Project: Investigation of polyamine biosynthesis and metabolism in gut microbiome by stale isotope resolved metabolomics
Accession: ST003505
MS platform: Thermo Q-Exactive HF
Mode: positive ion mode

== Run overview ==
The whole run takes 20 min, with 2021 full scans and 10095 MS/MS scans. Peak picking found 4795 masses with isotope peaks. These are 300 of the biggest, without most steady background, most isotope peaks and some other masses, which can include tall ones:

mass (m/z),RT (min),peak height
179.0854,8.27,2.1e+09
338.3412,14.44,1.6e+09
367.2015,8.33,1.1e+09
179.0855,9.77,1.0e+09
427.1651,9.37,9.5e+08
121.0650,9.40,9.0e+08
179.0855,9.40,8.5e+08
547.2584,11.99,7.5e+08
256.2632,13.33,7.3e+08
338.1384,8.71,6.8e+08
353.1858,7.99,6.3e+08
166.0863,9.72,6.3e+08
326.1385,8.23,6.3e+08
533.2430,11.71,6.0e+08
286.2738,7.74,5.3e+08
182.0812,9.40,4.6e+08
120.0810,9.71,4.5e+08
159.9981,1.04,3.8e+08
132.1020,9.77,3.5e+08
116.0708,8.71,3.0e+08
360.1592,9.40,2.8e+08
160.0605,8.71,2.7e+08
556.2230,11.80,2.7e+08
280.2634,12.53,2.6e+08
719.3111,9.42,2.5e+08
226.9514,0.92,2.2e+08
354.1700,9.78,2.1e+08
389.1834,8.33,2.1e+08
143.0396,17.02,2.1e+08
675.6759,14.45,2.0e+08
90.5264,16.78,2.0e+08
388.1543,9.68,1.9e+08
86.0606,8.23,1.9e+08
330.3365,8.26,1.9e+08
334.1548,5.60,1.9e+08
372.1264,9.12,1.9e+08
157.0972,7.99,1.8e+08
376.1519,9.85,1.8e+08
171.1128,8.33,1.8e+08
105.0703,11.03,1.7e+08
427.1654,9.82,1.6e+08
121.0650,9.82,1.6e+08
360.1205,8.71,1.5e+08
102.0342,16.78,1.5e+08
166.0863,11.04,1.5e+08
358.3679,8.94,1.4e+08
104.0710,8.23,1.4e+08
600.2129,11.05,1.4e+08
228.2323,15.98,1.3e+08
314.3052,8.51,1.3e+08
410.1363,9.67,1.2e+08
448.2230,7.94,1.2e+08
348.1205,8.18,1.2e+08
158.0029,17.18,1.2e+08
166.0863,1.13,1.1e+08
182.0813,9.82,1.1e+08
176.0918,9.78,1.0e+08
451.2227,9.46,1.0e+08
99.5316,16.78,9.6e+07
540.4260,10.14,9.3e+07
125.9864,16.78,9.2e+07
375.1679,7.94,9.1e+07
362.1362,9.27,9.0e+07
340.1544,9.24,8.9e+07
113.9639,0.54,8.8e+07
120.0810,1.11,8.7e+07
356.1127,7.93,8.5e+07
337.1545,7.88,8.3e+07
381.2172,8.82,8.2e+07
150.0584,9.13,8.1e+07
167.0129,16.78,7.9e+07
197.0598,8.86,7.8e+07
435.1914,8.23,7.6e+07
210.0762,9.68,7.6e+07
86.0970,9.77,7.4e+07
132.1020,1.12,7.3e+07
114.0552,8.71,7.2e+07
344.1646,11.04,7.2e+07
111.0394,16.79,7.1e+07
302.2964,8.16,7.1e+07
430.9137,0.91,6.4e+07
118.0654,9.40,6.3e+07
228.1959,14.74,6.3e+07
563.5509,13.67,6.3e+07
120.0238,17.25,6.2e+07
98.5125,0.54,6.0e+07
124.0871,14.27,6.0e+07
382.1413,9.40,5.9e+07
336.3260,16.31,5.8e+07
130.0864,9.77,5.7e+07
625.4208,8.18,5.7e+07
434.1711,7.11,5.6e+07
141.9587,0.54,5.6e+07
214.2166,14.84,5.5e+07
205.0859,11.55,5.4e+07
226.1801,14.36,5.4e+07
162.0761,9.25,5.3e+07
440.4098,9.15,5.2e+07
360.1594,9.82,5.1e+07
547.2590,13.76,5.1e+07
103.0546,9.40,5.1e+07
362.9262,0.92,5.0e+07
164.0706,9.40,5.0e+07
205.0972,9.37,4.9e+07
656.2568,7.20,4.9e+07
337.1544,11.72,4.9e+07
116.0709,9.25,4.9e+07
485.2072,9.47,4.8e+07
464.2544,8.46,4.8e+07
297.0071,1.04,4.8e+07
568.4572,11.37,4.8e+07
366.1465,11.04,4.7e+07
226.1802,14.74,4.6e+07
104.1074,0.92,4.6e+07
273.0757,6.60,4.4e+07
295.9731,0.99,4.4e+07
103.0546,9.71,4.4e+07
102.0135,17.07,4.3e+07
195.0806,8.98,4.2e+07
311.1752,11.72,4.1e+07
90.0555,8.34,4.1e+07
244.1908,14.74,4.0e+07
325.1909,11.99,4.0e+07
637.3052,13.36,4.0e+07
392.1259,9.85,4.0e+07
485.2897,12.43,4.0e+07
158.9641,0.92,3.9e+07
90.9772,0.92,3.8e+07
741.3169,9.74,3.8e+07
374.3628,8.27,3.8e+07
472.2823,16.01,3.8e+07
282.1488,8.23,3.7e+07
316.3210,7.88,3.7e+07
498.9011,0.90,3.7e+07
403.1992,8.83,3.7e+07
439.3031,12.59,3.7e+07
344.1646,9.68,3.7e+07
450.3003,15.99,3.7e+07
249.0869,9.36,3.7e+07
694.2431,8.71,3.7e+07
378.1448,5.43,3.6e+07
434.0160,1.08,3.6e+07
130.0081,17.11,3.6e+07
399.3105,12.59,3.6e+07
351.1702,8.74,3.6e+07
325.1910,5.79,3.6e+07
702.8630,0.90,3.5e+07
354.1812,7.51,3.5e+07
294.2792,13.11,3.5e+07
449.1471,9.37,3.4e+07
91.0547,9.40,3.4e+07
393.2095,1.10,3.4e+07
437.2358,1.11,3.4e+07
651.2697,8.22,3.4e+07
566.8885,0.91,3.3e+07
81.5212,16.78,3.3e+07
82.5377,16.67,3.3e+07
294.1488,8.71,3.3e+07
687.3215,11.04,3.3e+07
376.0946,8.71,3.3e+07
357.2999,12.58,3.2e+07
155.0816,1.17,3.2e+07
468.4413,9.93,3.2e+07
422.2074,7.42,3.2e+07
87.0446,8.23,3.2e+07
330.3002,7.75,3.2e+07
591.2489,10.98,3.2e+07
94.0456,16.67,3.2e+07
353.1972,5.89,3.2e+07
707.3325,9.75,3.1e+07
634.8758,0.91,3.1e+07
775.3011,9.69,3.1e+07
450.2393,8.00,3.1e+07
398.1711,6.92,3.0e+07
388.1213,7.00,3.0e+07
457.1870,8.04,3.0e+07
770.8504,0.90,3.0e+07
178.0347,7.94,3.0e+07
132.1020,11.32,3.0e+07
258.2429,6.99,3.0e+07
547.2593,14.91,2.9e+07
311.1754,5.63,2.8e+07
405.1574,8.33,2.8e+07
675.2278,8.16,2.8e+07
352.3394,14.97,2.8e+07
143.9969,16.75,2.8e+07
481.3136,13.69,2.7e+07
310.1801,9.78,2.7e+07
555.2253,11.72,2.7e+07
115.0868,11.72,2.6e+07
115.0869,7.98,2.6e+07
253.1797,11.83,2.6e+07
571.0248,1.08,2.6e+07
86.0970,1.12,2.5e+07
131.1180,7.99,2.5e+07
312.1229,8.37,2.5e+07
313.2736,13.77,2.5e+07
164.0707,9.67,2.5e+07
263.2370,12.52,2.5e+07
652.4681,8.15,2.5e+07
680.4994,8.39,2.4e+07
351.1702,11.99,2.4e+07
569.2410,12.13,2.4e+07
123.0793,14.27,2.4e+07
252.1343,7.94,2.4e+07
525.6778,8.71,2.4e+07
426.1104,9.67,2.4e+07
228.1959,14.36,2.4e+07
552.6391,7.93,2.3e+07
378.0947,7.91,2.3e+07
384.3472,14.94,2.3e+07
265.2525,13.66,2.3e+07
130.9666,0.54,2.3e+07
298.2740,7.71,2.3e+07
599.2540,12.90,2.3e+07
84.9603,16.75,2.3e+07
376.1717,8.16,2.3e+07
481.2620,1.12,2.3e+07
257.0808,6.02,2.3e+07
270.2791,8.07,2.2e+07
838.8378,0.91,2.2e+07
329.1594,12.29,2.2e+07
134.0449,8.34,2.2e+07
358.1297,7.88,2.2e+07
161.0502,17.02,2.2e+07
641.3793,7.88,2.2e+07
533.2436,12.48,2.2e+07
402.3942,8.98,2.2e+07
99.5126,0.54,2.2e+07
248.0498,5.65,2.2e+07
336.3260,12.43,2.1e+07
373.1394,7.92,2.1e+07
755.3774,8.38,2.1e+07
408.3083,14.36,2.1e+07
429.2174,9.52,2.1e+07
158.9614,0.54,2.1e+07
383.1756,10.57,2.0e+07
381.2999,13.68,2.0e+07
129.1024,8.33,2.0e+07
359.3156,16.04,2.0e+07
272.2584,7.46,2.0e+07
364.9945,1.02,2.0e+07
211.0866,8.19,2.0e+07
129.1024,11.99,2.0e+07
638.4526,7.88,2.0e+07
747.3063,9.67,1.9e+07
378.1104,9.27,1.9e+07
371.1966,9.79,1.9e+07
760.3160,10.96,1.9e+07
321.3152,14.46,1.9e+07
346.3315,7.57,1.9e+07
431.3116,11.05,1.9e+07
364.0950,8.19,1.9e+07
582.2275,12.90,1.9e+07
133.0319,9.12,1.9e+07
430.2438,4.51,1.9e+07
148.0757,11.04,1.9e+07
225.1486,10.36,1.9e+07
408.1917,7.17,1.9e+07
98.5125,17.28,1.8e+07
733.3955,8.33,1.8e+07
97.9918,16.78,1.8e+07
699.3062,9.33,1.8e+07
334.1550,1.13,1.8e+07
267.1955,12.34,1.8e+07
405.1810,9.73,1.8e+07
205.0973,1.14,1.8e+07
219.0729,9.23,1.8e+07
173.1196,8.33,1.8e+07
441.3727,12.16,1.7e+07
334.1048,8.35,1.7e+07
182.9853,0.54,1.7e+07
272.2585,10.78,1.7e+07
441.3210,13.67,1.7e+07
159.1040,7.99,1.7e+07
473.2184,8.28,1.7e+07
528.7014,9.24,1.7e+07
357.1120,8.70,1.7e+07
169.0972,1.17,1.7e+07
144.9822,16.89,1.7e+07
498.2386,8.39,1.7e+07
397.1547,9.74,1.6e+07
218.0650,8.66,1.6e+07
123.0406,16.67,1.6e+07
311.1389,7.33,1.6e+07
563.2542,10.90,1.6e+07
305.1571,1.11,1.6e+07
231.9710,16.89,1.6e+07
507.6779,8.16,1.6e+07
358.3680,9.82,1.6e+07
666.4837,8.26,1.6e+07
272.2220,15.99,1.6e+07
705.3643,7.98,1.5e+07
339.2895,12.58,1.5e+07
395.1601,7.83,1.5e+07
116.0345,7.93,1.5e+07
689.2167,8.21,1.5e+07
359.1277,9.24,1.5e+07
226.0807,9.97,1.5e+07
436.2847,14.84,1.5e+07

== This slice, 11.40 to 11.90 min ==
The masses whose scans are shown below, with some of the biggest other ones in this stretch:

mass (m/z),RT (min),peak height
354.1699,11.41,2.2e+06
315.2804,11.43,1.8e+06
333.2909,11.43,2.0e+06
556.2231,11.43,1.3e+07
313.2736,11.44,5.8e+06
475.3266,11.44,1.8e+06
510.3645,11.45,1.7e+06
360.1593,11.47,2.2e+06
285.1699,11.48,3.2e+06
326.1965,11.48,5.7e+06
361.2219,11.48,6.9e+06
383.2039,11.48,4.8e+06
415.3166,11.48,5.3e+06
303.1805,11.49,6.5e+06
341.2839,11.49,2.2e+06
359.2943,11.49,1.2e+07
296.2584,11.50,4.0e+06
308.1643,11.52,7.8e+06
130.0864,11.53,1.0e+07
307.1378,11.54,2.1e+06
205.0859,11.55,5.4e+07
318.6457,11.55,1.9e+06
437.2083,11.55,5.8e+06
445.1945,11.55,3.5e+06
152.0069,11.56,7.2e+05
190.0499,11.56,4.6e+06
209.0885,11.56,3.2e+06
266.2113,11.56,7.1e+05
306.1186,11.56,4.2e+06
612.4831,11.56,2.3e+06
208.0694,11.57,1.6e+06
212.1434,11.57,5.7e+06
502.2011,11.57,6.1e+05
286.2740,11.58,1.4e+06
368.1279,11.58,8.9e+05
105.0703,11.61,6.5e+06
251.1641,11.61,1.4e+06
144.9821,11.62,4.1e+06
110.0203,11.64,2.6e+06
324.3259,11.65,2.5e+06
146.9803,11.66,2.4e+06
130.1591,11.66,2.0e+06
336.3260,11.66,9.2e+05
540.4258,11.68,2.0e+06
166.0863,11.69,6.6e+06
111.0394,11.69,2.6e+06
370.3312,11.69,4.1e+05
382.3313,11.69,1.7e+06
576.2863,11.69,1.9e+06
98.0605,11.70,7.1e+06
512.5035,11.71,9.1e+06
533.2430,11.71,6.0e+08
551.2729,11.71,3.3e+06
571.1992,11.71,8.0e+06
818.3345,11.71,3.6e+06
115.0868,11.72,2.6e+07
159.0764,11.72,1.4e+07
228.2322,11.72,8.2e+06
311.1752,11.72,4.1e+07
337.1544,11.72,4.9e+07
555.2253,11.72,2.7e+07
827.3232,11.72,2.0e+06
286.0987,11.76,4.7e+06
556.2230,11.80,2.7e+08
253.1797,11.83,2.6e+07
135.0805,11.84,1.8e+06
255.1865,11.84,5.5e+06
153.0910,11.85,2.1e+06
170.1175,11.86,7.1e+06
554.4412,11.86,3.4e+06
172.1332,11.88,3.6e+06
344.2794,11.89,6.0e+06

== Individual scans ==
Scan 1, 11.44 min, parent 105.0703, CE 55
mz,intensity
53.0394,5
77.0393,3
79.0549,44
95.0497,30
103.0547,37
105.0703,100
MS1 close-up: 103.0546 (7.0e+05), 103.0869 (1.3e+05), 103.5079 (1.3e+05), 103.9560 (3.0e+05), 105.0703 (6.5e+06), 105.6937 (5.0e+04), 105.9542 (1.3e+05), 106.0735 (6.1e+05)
Composition C8H9+; not identified further.

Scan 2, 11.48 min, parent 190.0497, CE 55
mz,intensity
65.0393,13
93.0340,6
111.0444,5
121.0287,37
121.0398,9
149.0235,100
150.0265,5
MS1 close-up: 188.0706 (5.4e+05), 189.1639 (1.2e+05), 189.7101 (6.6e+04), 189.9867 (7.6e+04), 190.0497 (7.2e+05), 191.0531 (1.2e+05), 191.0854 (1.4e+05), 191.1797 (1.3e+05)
Composition C10H8NO3+; not identified further.

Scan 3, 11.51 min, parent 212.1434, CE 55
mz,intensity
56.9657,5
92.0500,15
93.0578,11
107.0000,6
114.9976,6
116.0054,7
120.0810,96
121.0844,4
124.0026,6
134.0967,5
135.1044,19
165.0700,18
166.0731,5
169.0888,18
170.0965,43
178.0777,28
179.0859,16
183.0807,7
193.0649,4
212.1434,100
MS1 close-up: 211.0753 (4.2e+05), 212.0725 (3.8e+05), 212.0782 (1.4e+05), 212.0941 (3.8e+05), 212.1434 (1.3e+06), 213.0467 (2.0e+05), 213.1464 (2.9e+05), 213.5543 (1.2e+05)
Losses from the precursor: C3H6 to 170.0965. [M+H]+ of C15H17N; a weak lead is N-phenyl-4-propan-2-ylaniline, CC(C)c1ccc(Nc2ccccc2)cc1 or something close to it. Class: Benzene and substituted derivatives. This scan alone may not settle the call.
Ranked candidates for C15H17N [M+H]+:
N-phenyl-4-propan-2-ylaniline, CC(C)c1ccc(Nc2ccccc2)cc1: 0.40
not listed: 0.60

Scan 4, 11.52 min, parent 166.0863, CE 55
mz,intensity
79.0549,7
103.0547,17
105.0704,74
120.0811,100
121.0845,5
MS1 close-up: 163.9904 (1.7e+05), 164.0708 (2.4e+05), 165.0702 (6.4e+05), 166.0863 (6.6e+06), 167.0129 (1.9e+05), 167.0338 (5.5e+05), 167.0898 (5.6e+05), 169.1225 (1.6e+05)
C9H12NO2+; most likely C9H11NO2 as [M+H]+. No structure assigned.
Ranked candidates for C9H11NO2 [M+H]+:
N-hydroxy-N-(2-phenylethyl)formamide, O=CN(O)CCc1ccccc1: 0.19
not listed: 0.81

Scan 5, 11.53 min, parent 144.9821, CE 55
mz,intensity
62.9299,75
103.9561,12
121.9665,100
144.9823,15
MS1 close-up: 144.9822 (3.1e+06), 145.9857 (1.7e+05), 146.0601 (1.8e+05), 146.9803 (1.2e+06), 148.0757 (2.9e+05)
Likely inorganic or metal-containing ion.

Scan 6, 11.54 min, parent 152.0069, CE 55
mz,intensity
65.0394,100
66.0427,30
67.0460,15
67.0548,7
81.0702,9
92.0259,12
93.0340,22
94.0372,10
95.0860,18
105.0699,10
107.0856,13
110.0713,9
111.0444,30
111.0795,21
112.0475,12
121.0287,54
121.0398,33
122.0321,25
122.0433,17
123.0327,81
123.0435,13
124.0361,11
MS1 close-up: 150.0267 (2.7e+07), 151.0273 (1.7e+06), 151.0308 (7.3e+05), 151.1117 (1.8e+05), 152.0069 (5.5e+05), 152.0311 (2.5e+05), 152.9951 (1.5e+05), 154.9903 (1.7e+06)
No confident formula. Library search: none.

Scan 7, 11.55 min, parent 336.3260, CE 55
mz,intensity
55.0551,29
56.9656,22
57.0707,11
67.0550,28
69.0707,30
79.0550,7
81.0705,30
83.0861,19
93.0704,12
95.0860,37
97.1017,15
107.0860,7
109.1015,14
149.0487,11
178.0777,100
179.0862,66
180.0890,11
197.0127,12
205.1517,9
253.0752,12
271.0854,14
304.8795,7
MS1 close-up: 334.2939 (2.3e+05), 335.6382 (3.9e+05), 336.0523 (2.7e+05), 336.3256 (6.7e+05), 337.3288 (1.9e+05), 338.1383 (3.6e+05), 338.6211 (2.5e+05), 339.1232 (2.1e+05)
Composition C22H42NO+; not identified further.

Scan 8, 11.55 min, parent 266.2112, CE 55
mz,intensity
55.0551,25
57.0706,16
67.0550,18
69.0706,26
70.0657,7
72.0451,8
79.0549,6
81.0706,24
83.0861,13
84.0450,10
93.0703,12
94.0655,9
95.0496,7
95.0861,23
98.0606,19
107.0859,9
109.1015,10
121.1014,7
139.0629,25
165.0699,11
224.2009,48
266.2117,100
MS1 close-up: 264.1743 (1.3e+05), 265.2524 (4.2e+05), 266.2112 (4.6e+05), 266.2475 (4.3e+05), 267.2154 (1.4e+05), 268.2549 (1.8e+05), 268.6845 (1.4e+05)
Losses from the precursor: C2H2O to 224.2009. Ion formula probably C16H28NO2+.

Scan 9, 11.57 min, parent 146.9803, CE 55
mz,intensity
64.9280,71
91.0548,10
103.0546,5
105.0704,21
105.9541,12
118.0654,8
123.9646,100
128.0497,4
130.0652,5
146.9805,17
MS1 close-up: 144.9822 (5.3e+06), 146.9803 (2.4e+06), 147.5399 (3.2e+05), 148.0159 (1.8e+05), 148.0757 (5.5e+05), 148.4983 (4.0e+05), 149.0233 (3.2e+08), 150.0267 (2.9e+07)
Likely inorganic or metal-containing ion.

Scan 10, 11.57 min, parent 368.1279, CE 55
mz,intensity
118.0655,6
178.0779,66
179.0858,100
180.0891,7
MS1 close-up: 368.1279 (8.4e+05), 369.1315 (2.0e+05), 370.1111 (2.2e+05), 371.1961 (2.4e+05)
Ion formula probably C24H18NO3+.

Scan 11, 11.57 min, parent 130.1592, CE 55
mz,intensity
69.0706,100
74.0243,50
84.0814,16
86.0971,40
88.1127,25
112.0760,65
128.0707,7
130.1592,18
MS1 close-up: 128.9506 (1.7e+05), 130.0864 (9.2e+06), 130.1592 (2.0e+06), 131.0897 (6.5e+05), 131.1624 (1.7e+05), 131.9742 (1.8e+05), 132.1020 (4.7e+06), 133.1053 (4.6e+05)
Composition C8H20N+; not identified further.

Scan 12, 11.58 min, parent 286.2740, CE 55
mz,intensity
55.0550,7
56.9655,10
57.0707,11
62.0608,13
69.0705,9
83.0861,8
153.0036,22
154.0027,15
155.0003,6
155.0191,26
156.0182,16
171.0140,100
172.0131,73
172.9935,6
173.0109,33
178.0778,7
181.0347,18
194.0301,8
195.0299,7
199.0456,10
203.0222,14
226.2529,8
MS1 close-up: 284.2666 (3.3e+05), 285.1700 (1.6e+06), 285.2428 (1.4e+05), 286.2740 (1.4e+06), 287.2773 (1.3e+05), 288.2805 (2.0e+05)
Ion formula probably C17H36NO2+. Much of the strong signal is not assigned to this ion.

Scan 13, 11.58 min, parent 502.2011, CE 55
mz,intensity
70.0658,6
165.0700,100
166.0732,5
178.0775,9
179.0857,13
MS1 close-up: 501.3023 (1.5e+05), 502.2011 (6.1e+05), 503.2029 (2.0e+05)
Small ions: 70.0658 C4H8N+. Formula candidates: C25H32N3O6S+ 0.38. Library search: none.

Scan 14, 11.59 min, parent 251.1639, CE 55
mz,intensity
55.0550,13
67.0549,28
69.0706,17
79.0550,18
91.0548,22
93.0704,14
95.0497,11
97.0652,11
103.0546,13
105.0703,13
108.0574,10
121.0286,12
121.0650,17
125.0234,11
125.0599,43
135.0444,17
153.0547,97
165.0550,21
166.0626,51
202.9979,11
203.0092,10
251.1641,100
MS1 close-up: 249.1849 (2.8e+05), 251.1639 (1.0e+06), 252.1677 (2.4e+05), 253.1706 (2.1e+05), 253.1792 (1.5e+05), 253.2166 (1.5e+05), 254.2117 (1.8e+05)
C15H23O3+; most likely C15H22O3 as [M+H]+. No structure assigned.

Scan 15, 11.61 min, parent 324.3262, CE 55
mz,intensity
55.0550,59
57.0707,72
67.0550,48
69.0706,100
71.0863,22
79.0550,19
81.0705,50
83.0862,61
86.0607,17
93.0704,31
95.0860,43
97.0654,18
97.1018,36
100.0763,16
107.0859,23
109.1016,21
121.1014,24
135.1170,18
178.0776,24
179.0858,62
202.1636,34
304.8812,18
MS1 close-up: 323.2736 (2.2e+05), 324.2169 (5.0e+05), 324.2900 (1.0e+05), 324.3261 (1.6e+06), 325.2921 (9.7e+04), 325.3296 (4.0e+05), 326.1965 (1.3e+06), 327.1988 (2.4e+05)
A weak lead: FA 21:1 amide, C21H41NO, [M+H]+.

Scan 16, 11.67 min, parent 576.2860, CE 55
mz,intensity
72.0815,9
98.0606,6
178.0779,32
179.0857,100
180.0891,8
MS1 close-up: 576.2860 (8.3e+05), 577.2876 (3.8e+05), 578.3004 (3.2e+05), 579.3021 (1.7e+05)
Small ions: 98.0606 C5H8NO+, 72.0815 C4H10N+. No confident formula. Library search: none.

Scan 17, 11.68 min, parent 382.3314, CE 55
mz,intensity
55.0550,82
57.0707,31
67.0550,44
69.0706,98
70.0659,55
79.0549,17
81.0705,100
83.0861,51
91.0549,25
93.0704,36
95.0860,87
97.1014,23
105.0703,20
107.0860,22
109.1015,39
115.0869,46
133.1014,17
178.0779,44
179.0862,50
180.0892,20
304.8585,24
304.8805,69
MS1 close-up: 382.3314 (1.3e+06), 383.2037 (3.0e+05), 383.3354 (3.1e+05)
Composition C23H44NO3+; not identified further.

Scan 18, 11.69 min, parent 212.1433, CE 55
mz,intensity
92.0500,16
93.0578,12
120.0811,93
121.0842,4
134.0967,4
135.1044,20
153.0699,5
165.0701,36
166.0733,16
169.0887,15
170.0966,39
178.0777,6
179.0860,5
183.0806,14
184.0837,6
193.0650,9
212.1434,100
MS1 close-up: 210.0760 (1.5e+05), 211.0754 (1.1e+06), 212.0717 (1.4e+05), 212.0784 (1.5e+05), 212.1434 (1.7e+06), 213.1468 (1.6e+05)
C15H18N+; most likely C15H17N as [M+H]+. No structure assigned.
Ranked candidates for C15H17N [M+H]+:
N-phenyl-4-propan-2-ylaniline, CC(C)c1ccc(Nc2ccccc2)cc1: 0.44
not listed: 0.56

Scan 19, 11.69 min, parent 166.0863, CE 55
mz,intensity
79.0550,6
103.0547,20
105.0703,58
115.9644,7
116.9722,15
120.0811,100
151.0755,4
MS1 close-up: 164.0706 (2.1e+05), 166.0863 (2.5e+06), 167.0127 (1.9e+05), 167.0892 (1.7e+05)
C9H12NO2+; most likely C9H11NO2 as [M+H]+. No structure assigned.

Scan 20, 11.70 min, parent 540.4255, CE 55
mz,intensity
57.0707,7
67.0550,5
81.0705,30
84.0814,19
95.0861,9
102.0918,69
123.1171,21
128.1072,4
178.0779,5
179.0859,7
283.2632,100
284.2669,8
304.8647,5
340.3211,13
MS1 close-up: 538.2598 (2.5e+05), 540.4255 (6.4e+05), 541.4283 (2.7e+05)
C31H58NO6+; most likely C31H57NO6 as [M+H]+. No structure assigned.
Ranked candidates for C31H57NO6 [M+H]+:
CCCCCCCCCCCCCCCC(=O)OCCN1C(C)(C)CC(OC(=O)CCC(=O)O)CC1(C)C (in silico): 0.18
not listed: 0.82

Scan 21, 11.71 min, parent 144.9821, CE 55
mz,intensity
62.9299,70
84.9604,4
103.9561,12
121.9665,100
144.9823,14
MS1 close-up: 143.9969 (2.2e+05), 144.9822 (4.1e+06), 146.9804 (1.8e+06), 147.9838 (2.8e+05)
Likely inorganic or metal-containing ion.

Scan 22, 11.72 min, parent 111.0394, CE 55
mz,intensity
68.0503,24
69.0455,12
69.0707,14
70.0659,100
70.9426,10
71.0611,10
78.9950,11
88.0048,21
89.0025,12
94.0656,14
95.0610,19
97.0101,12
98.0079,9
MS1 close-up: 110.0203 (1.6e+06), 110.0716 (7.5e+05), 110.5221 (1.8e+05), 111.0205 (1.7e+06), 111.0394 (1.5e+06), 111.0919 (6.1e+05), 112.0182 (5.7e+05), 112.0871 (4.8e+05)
No confident formula. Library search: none. The spectrum may be mixed.

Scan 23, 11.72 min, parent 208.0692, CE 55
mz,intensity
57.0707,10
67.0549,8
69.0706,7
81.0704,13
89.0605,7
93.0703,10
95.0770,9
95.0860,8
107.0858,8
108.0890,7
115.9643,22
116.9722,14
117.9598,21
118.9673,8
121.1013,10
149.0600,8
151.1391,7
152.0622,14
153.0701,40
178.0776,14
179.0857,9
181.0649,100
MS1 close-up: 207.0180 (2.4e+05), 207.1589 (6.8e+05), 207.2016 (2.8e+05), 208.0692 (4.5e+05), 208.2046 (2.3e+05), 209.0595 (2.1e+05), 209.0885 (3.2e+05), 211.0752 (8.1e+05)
Small ions: 89.0605 C4H9O2+. No confident formula. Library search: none.

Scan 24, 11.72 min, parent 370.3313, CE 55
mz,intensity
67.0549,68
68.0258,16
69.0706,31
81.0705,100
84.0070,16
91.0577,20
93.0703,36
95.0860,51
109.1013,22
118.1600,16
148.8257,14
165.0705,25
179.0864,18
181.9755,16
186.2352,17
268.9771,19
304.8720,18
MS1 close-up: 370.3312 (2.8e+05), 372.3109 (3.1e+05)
Ion formula probably C22H44NO3+.

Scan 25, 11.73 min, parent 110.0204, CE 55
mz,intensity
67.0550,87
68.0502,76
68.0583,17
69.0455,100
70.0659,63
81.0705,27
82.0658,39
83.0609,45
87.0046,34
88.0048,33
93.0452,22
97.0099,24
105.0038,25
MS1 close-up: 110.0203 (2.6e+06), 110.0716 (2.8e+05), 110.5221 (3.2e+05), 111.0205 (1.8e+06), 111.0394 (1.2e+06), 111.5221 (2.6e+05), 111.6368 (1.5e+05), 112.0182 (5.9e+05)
No confident formula. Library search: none.

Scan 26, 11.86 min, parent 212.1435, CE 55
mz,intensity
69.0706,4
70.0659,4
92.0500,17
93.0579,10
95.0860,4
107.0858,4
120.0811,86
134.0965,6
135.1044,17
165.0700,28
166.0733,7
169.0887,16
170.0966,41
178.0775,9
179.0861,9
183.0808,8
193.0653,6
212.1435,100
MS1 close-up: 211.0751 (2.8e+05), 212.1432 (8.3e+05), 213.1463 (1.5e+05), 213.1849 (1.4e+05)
C15H18N+; most likely C15H17N as [M+H]+. No structure assigned. Class: Benzene and substituted derivatives.
Ranked candidates for C15H17N [M+H]+:
N-phenyl-4-propan-2-ylaniline, CC(C)c1ccc(Nc2ccccc2)cc1: 0.44
not listed: 0.56

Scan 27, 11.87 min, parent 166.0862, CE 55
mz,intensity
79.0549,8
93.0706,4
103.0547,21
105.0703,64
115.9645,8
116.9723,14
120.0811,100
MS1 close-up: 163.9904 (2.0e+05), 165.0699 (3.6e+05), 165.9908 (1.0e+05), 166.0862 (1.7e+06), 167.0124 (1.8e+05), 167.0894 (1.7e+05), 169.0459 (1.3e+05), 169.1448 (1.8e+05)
C9H12NO2+; most likely C9H11NO2 as [M+H]+. No structure assigned.

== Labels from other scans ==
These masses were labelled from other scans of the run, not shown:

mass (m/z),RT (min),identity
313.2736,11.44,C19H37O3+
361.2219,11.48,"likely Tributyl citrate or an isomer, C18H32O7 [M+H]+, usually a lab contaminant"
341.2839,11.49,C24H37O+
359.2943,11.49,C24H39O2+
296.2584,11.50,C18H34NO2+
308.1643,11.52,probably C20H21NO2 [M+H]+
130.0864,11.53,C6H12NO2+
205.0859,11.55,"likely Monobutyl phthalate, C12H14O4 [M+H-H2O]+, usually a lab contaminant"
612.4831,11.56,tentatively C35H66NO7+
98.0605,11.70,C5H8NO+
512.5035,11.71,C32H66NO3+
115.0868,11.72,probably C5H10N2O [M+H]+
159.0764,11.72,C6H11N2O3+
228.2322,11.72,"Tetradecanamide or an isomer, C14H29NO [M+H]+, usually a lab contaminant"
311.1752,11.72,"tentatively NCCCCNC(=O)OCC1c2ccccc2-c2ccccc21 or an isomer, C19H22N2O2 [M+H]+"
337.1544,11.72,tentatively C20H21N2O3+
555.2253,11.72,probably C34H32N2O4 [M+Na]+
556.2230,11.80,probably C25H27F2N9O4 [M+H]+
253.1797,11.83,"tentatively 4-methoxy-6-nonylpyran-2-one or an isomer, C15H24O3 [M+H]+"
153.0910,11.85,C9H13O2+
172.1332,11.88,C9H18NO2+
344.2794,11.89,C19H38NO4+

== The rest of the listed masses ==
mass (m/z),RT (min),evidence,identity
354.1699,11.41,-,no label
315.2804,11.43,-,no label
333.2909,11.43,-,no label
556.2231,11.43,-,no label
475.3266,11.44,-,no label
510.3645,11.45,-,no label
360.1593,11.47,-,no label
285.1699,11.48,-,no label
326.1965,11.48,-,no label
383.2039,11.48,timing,"probably [M+Na]+ of the molecule that gives 361.2219 (likely Tributyl citrate or an isomer), usually a lab contaminant"
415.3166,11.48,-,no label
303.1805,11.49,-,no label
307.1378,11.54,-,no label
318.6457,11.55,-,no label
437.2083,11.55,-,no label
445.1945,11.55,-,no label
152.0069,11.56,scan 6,no label
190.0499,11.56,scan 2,C10H8NO3+
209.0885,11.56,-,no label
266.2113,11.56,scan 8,tentatively C16H28NO2+
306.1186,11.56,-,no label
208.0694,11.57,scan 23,no label
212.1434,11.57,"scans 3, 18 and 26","tentatively N-phenyl-4-propan-2-ylaniline or an isomer, C15H17N [M+H]+, usually a lab contaminant"
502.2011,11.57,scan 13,no label
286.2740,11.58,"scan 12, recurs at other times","tentatively C17H36NO2+ (the spectrum may be mixed) (perhaps background, or a peak's tail)"
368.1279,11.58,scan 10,tentatively C24H18NO3+
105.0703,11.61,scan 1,probably C8H9+
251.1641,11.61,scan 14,probably C15H22O3 [M+H]+
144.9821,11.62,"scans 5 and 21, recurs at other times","probably an inorganic or metal-containing ion (perhaps background, or a peak's tail)"
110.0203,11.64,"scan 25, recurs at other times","no label (perhaps background, or a peak's tail)"
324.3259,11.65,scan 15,"tentatively FA 21:1 amide, C21H41NO [M+H]+, usually a lab contaminant"
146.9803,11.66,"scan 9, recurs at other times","probably an inorganic or metal-containing ion (perhaps background, or a peak's tail)"
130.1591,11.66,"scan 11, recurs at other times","C8H20N+ (perhaps background, or a peak's tail)"
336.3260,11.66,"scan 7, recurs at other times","probably C22H42NO+ (perhaps background, or a peak's tail)"
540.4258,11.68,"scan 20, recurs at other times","probably C31H57NO6 [M+H]+ (perhaps background, or a peak's tail)"
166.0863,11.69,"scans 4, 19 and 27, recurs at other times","probably C9H11NO2 [M+H]+ (perhaps background, or a peak's tail)"
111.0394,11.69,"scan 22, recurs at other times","no label (perhaps background, or a peak's tail)"
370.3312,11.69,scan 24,tentatively C22H44NO3+
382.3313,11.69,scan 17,C23H44NO3+
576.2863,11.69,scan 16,no label
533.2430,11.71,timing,probably [M+H]+ of the molecule that gives 555.2253 (C34H32N2O4)
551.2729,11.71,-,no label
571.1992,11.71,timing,probably [M+K]+ of the molecule that gives 555.2253 (C34H32N2O4)
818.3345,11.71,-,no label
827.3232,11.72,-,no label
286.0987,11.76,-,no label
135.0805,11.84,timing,probably [M+H-H2O]+ of the molecule that gives 153.0910 (C9H12O2)
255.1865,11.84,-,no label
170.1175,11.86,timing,probably [M+NH4]+ of the molecule that gives 153.0910 (C9H12O2)
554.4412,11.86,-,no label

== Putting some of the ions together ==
- At 11.48 min, 2 masses probably come from one molecule, likely Tributyl citrate or an isomer (C18H32O7), usually a lab contaminant: 361.2219 [M+H]+ and 383.2039 [M+Na]+.
- At 11.72 min, 3 masses probably come from one molecule, C34H32N2O4: 555.2253 [M+Na]+, 533.2430 [M+H]+ and 571.1992 [M+K]+.
- At 11.85 min, 3 masses probably come from one molecule, C9H12O2: 153.0910 [M+H]+, 170.1175 [M+NH4]+ and 135.0805 [M+H-H2O]+.